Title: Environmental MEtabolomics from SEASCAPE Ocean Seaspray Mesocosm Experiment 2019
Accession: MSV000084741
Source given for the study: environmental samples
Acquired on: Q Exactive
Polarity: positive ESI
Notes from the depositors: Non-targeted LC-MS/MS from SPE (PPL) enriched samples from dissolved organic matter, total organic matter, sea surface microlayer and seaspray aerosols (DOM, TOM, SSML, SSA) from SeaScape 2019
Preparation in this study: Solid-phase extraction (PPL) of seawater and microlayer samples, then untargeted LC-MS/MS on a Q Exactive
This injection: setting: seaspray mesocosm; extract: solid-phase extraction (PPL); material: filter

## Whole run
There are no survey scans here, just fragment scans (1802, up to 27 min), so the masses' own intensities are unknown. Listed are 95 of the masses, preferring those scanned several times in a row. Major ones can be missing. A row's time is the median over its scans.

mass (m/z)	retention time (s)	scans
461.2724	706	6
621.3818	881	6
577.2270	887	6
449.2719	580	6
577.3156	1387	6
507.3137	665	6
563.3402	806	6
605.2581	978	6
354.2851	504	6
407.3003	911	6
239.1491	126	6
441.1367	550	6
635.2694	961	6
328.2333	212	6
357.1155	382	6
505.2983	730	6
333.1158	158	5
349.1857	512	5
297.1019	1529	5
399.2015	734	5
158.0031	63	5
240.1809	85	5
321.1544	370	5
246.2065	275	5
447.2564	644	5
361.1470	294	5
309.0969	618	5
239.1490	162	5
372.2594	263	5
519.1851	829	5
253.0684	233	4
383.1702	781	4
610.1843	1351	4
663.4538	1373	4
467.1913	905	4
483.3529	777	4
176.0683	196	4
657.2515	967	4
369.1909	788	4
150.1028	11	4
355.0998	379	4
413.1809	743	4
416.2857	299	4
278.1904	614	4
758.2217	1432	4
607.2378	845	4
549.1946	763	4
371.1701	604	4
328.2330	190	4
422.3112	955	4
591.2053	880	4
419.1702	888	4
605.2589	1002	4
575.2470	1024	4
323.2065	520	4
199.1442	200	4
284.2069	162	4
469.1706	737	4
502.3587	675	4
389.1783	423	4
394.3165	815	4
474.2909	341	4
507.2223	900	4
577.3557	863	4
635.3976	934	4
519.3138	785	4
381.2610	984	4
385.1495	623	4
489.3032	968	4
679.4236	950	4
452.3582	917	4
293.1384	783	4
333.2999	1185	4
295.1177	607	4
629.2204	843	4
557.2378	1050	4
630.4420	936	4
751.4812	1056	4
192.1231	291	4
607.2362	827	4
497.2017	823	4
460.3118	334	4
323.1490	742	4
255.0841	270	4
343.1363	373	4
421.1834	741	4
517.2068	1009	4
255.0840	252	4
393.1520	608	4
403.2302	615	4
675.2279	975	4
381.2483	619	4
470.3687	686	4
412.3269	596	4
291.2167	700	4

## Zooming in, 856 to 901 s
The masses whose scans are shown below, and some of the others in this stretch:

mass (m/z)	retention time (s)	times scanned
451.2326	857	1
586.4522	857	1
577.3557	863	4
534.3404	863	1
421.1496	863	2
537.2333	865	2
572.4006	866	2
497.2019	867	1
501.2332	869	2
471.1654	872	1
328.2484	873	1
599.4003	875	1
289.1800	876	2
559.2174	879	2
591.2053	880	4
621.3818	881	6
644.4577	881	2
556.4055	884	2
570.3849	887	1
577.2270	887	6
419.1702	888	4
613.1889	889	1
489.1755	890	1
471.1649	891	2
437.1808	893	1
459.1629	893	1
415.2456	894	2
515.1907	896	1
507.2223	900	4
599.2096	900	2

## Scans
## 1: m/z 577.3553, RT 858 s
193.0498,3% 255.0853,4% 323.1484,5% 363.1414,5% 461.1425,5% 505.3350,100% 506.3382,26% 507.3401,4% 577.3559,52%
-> Ion C27H54NaO11+, likely [M+Na]+ of C27H54O11; structure open. A better scan would help confirm this. Confidence 0.91.
Annotated peaks: m/z 577.3559 C27H54NaO11+ (precursor); m/z 505.3350 C24H50NaO9+
Chance of each structure for C27H54O11 [M+Na]+: CC(O)COC(C)COC(C)COC(C)COC(C)COC(C)COC(C)COC(C)COCCC(=O)O (22%); CC(CO)OCC(C)OCC(C)OCC(C)OCC(C)OCC(C)OCC(C)OCC(C)OCCC(=O)O (in silico) (4%); other (74%)

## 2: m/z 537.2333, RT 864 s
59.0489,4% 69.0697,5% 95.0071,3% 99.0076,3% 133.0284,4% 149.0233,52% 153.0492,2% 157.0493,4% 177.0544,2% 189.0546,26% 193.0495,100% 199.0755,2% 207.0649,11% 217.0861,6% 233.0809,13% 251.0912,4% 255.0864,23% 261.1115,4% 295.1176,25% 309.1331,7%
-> Ion formula probably C27H37O11+. Confidence 0.84.
Annotated peaks: m/z 309.1331 C16H21O6+; m/z 295.1176 C15H19O6+; m/z 261.1115 C15H17O4+; m/z 255.0864 C12H15O6+; m/z 233.0809 C13H13O4+; m/z 217.0861 C13H13O3+; m/z 207.0649 C11H11O4+; m/z 193.0495 C10H9O4+; m/z 189.0546 C11H9O3+; m/z 157.0493 C7H9O4+; m/z 149.0233 C8H5O3+; m/z 69.0697 C5H9+

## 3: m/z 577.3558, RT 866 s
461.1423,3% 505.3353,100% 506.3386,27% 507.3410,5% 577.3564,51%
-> Ion C27H54NaO11+, likely [M+Na]+ of C27H54O11; structure open. A better scan would help confirm this. Confidence 0.80.
Annotated peaks: m/z 577.3564 C27H54NaO11+ (precursor); m/z 505.3353 C24H50NaO9+
Chance of each structure for C27H54O11 [M+Na]+: CC(O)COC(C)COC(C)COC(C)COC(C)COC(C)COC(C)COC(C)COCCC(=O)O (23%); CCCCCCCCOCCOCCOCCOCCOCCOCCOCCOCCOCCC(=O)O (22%); other (55%)

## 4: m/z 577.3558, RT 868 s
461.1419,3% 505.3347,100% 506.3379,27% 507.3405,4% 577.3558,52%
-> Ion C27H54NaO11+, likely [M+Na]+ of C27H54O11; structure open. A better scan would help confirm this. Confidence 0.80.
Annotated peaks: m/z 577.3558 C27H54NaO11+ (precursor); m/z 505.3347 C24H50NaO9+
Chance of each structure for C27H54O11 [M+Na]+: CC(O)COC(C)COC(C)COC(C)COC(C)COC(C)COC(C)COC(C)COCCC(=O)O (23%); CCCCCCCCOCCOCCOCCOCCOCCOCCOCCOCCOCCC(=O)O (22%); other (55%)

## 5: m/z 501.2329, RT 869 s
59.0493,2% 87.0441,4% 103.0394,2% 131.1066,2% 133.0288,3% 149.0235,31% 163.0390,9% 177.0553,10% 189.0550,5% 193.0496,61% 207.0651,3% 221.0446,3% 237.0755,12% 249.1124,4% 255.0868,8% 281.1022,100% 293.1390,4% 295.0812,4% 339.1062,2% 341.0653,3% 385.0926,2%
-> Candidate ion formulas, none certain: C24H37O11+, score 0.89. If right, neutral C24H36O11, [M+H]+. Assuming C24H37O11+: peaks explained: 293.1390 C16H21O5+, 281.1022 C14H17O6+, 255.0868 C12H15O6+, 249.1124 C14H17O4+, 237.0755 C12H13O5+, 193.0496 C10H9O4+, 189.0550 C11H9O3+, 177.0553 C10H9O3+, 163.0390 C9H7O3+, 149.0235 C8H5O3+, 87.0441 C4H7O2+. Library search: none.

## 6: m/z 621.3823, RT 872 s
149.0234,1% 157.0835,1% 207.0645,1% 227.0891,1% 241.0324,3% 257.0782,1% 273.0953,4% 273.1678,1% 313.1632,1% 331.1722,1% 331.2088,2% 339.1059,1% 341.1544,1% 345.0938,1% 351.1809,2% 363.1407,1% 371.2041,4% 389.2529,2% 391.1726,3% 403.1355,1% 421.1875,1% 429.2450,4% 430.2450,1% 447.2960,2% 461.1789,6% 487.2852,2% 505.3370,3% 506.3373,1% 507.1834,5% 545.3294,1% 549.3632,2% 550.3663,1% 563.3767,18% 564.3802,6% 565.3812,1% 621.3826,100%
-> Ion formula probably C29H58NaO12+. Confidence 0.69.
Annotated peaks: m/z 621.3826 C29H58NaO12+ (precursor); m/z 563.3767 C27H56NaO10+; m/z 549.3632 C28H53O10+; m/z 545.3294 C26H50NaO10+; m/z 505.3370 C26H49O9+; m/z 447.2960 C23H43O8+; m/z 429.2450 C20H38NaO8+; m/z 389.2529 C20H37O7+; m/z 371.2041 C17H32NaO7+; m/z 331.2088 C15H32NaO6+; m/z 273.1678 C12H26NaO5+; m/z 273.0953 C10H18NaO7+; m/z 227.0891 C9H16NaO5+; m/z 207.0645 C11H11O4+; m/z 157.0835 C6H14NaO3+; m/z 149.0234 C8H5O3+
Chance of each structure for C29H58O12 [M+Na]+: CC(O)COC(C)COC(C)COC(C)COC(C)COC(C)COC(C)COC(C)COC(C)COCC(=O)O (in silico) (9%); CC(CO)OCC(C)OCC(C)OCC(C)OCC(C)OCC(C)OCC(C)OCC(C)OCC(C)OCC(=O)O (in silico) (5%); other (86%)

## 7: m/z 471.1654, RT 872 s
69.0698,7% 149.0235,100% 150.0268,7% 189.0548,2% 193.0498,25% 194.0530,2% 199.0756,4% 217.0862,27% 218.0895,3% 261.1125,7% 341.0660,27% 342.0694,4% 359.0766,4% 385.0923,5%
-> Ion formula probably C25H27O9+. Another ion of the same compound would help confirm this. Confidence 0.58.
Annotated peaks: m/z 385.0923 C20H17O8+; m/z 359.0766 C18H15O8+; m/z 341.0660 C18H13O7+; m/z 261.1125 C15H17O4+; m/z 217.0862 C13H13O3+; m/z 199.0756 C13H11O2+; m/z 193.0498 C10H9O4+; m/z 149.0235 C8H5O3+; m/z 69.0698 C5H9+

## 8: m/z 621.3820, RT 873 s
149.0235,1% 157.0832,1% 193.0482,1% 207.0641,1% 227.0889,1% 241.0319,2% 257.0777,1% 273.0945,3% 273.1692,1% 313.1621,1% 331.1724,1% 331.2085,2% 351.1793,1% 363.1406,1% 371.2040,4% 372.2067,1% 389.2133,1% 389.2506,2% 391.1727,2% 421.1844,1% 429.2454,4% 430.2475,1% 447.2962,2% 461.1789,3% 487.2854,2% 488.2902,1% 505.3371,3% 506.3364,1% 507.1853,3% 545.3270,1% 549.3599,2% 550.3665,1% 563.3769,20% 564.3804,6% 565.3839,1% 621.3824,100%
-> Ion formula probably C29H58NaO12+. Confidence 0.69.
Annotated peaks: m/z 621.3824 C29H58NaO12+ (precursor); m/z 563.3769 C27H56NaO10+; m/z 549.3599 C26H54NaO10+; m/z 505.3371 C26H49O9+; m/z 447.2962 C23H43O8+; m/z 429.2454 C20H38NaO8+; m/z 389.2506 C18H38NaO7+; m/z 371.2040 C17H32NaO7+; m/z 331.2085 C15H32NaO6+; m/z 313.1621 C14H26NaO6+; m/z 273.0945 C10H18NaO7+; m/z 149.0235 C8H5O3+
Chance of each structure for C29H58O12 [M+Na]+: CC(O)COC(C)COC(C)COC(C)COC(C)COC(C)COC(C)COC(C)COC(C)COCC(=O)O (in silico) (9%); CC(CO)OCC(C)OCC(C)OCC(C)OCC(C)OCC(C)OCC(C)OCC(C)OCC(C)OCC(=O)O (in silico) (5%); other (86%)

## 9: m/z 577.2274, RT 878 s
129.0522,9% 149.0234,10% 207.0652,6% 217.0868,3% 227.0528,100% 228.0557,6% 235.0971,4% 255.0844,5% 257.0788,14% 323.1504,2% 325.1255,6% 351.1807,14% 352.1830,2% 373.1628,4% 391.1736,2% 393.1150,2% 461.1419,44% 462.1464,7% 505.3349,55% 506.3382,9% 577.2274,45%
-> Ion C27H38NaO12+, likely [M+Na]+ of C27H38O12; structure open. A better scan would help confirm this. Confidence 0.79.
Annotated peaks: m/z 577.2274 C27H38NaO12+ (precursor); m/z 461.1419 C21H26NaO10+; m/z 351.1807 C19H27O6+; m/z 325.1255 C14H22NaO7+; m/z 257.0788 C13H14NaO4+; m/z 255.0844 C10H16NaO6+; m/z 227.0528 C8H12NaO6+; m/z 207.0652 C11H11O4+; m/z 149.0234 C8H5O3+; m/z 129.0522 C4H10NaO3+

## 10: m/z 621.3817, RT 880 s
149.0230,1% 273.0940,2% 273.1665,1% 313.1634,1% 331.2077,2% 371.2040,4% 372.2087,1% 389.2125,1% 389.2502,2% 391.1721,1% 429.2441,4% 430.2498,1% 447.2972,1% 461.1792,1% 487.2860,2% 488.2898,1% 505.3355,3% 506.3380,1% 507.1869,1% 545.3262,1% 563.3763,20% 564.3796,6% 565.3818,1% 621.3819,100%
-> Ion formula probably C29H58NaO12+. Confidence 0.69.
Annotated peaks: m/z 621.3819 C29H58NaO12+ (precursor); m/z 563.3763 C27H56NaO10+; m/z 505.3355 C24H50NaO9+; m/z 389.2502 C18H38NaO7+; m/z 371.2040 C17H32NaO7+; m/z 273.0940 C10H18NaO7+
Chance of each structure for C29H58O12 [M+Na]+: CC(O)COC(C)COC(C)COC(C)COC(C)COC(C)COC(C)COC(C)COC(C)COCC(=O)O (in silico) (9%); CC(CO)OCC(C)OCC(C)OCC(C)OCC(C)OCC(C)OCC(C)OCC(C)OCC(C)OCC(=O)O (in silico) (5%); other (86%)

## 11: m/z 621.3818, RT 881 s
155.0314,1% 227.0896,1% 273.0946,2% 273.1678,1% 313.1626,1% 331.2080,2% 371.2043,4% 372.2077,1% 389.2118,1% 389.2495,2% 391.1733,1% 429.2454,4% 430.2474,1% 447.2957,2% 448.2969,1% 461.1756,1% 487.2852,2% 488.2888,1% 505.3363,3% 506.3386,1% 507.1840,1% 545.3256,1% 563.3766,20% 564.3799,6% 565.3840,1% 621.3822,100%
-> Ion formula probably C29H58NaO12+. Confidence 0.69.
Annotated peaks: m/z 621.3822 C29H58NaO12+ (precursor); m/z 563.3766 C27H56NaO10+; m/z 505.3363 C26H49O9+; m/z 447.2957 C23H43O8+; m/z 429.2454 C20H38NaO8+; m/z 371.2043 C17H32NaO7+; m/z 313.1626 C14H26NaO6+; m/z 273.0946 C10H18NaO7+
Chance of each structure for C29H58O12 [M+Na]+: CC(O)COC(C)COC(C)COC(C)COC(C)COC(C)COC(C)COC(C)COC(C)COCC(=O)O (in silico) (9%); CC(CO)OCC(C)OCC(C)OCC(C)OCC(C)OCC(C)OCC(C)OCC(C)OCC(C)OCC(=O)O (in silico) (5%); other (86%)

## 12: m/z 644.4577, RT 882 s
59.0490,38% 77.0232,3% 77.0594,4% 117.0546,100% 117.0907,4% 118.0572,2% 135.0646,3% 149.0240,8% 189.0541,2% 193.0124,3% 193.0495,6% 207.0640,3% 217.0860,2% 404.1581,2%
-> Ion C31H66NO12+, likely [M+NH4]+ of C31H62O12; structure open. Confidence 0.92.
Annotated peaks: m/z 193.0495 C10H9O4+; m/z 149.0240 C8H5O3+; m/z 117.0546 C5H9O3+; m/z 77.0594 C3H9O2+; m/z 59.0490 C3H7O+

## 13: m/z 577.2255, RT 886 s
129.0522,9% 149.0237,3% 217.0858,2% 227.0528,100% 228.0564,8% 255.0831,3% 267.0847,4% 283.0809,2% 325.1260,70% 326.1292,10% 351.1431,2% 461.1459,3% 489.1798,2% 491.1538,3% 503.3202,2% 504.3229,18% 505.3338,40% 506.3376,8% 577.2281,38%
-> Ion C27H38NaO12+, likely [M+Na]+ of C27H38O12; structure open. Confidence 0.90.
Annotated peaks: m/z 577.2281 C27H38NaO12+ (precursor); m/z 325.1260 C14H22NaO7+; m/z 267.0847 C11H16NaO6+; m/z 227.0528 C8H12NaO6+; m/z 129.0522 C4H10NaO3+

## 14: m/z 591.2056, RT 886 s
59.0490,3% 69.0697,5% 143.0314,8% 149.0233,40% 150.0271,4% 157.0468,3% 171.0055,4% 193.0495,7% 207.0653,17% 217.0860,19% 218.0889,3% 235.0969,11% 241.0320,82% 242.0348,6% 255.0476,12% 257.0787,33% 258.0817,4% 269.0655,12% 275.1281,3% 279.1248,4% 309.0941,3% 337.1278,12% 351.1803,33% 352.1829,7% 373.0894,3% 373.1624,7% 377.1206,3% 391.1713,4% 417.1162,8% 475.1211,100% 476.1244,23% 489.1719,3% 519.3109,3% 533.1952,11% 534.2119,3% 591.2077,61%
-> Ion formula probably C29H35O13+. Another ion of the same compound would help confirm this.

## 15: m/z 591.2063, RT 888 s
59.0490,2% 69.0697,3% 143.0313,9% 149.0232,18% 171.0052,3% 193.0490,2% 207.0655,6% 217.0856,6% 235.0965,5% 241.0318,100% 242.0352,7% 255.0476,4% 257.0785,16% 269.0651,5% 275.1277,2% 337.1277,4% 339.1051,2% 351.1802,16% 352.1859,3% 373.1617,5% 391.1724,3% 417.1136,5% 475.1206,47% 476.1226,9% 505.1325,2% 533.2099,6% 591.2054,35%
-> Ion formula probably C29H35O13+. Another ion of the same compound would help confirm this.

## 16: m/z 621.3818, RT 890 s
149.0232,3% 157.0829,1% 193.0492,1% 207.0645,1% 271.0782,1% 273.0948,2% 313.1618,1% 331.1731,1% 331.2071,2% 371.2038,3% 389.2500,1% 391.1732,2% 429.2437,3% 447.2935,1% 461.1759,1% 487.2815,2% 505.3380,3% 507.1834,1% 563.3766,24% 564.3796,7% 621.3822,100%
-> Ion formula probably C29H58NaO12+. Confidence 0.69.
Annotated peaks: m/z 621.3822 C29H58NaO12+ (precursor); m/z 563.3766 C27H56NaO10+; m/z 505.3380 C26H49O9+; m/z 447.2935 C21H44NaO8+; m/z 389.2500 C18H38NaO7+; m/z 371.2038 C17H32NaO7+; m/z 273.0948 C10H18NaO7+; m/z 207.0645 C11H11O4+; m/z 193.0492 C10H9O4+; m/z 149.0232 C8H5O3+
Chance of each structure for C29H58O12 [M+Na]+: CC(O)COC(C)COC(C)COC(C)COC(C)COC(C)COC(C)COC(C)COC(C)COCC(=O)O (in silico) (9%); CC(CO)OCC(C)OCC(C)OCC(C)OCC(C)OCC(C)OCC(C)OCC(C)OCC(C)OCC(=O)O (in silico) (5%); other (86%)

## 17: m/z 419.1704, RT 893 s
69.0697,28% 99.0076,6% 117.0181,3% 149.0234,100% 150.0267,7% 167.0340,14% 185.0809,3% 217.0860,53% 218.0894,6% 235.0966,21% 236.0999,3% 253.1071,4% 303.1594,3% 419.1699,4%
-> Ion formula probably C22H27O8+. Confidence 0.66.
Annotated peaks: m/z 419.1699 C22H27O8+ (precursor); m/z 253.1071 C13H17O5+; m/z 235.0966 C13H15O4+; m/z 217.0860 C13H13O3+; m/z 167.0340 C8H7O4+; m/z 149.0234 C8H5O3+; m/z 99.0076 C4H3O3+; m/z 69.0697 C5H9+

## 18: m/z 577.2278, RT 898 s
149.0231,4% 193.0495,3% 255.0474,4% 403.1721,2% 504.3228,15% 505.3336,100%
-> Ion formula probably C29H37O12+. A better scan would help confirm this. Much of the strong signal is not assigned to this ion.

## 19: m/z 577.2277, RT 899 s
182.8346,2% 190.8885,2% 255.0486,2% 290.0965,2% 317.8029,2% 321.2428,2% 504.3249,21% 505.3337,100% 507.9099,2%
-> Ion formula probably C29H37O12+. A better scan would help confirm this. Much of the strong signal is not assigned to this ion.

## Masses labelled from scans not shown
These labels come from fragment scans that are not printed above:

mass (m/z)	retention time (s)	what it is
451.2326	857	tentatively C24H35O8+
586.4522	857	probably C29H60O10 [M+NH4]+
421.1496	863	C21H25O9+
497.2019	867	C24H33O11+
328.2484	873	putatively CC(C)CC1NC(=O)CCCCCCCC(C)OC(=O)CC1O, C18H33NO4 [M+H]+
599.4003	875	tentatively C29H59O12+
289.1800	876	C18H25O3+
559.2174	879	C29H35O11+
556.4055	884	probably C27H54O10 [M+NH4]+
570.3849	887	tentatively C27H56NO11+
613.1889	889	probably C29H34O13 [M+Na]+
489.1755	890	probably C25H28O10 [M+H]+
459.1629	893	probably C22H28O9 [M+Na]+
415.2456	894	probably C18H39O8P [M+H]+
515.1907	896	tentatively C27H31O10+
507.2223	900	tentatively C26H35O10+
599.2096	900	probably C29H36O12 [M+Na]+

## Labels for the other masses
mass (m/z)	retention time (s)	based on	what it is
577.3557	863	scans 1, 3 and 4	probably C27H54O11 [M+Na]+
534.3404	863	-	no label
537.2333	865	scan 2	tentatively C27H37O11+
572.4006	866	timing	probably [M+NH4]+ of the molecule that gives 577.3557 (C27H54O11)
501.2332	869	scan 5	no label
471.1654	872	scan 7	tentatively C25H27O9+
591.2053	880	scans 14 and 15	tentatively C29H35O13+
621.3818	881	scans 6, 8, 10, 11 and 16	tentatively C29H58NaO12+
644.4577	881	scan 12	probably C31H62O12 [M+NH4]+
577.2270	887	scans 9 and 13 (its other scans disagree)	probably C27H38O12 [M+Na]+
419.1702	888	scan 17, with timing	probably [M+H-H2O]+ of the molecule that gives 459.1629 (C22H28O9)
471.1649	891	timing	probably [M+H-H2O]+ of the molecule that gives 489.1755 (C25H28O10)
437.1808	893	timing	probably [M+H]+ of the molecule that gives 459.1629 (C22H28O9)

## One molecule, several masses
- At 863 s, 2 masses probably come from one molecule, C27H54O11: 577.3557 [M+Na]+ and 572.4006 [M+NH4]+.
- At 890 s, 2 masses probably come from one molecule, C25H28O10: 489.1755 [M+H]+ and 471.1649 [M+H-H2O]+.
- At 893 s, 3 masses probably come from one molecule, C22H28O9: 459.1629 [M+Na]+, 437.1808 [M+H]+ and 419.1702 [M+H-H2O]+.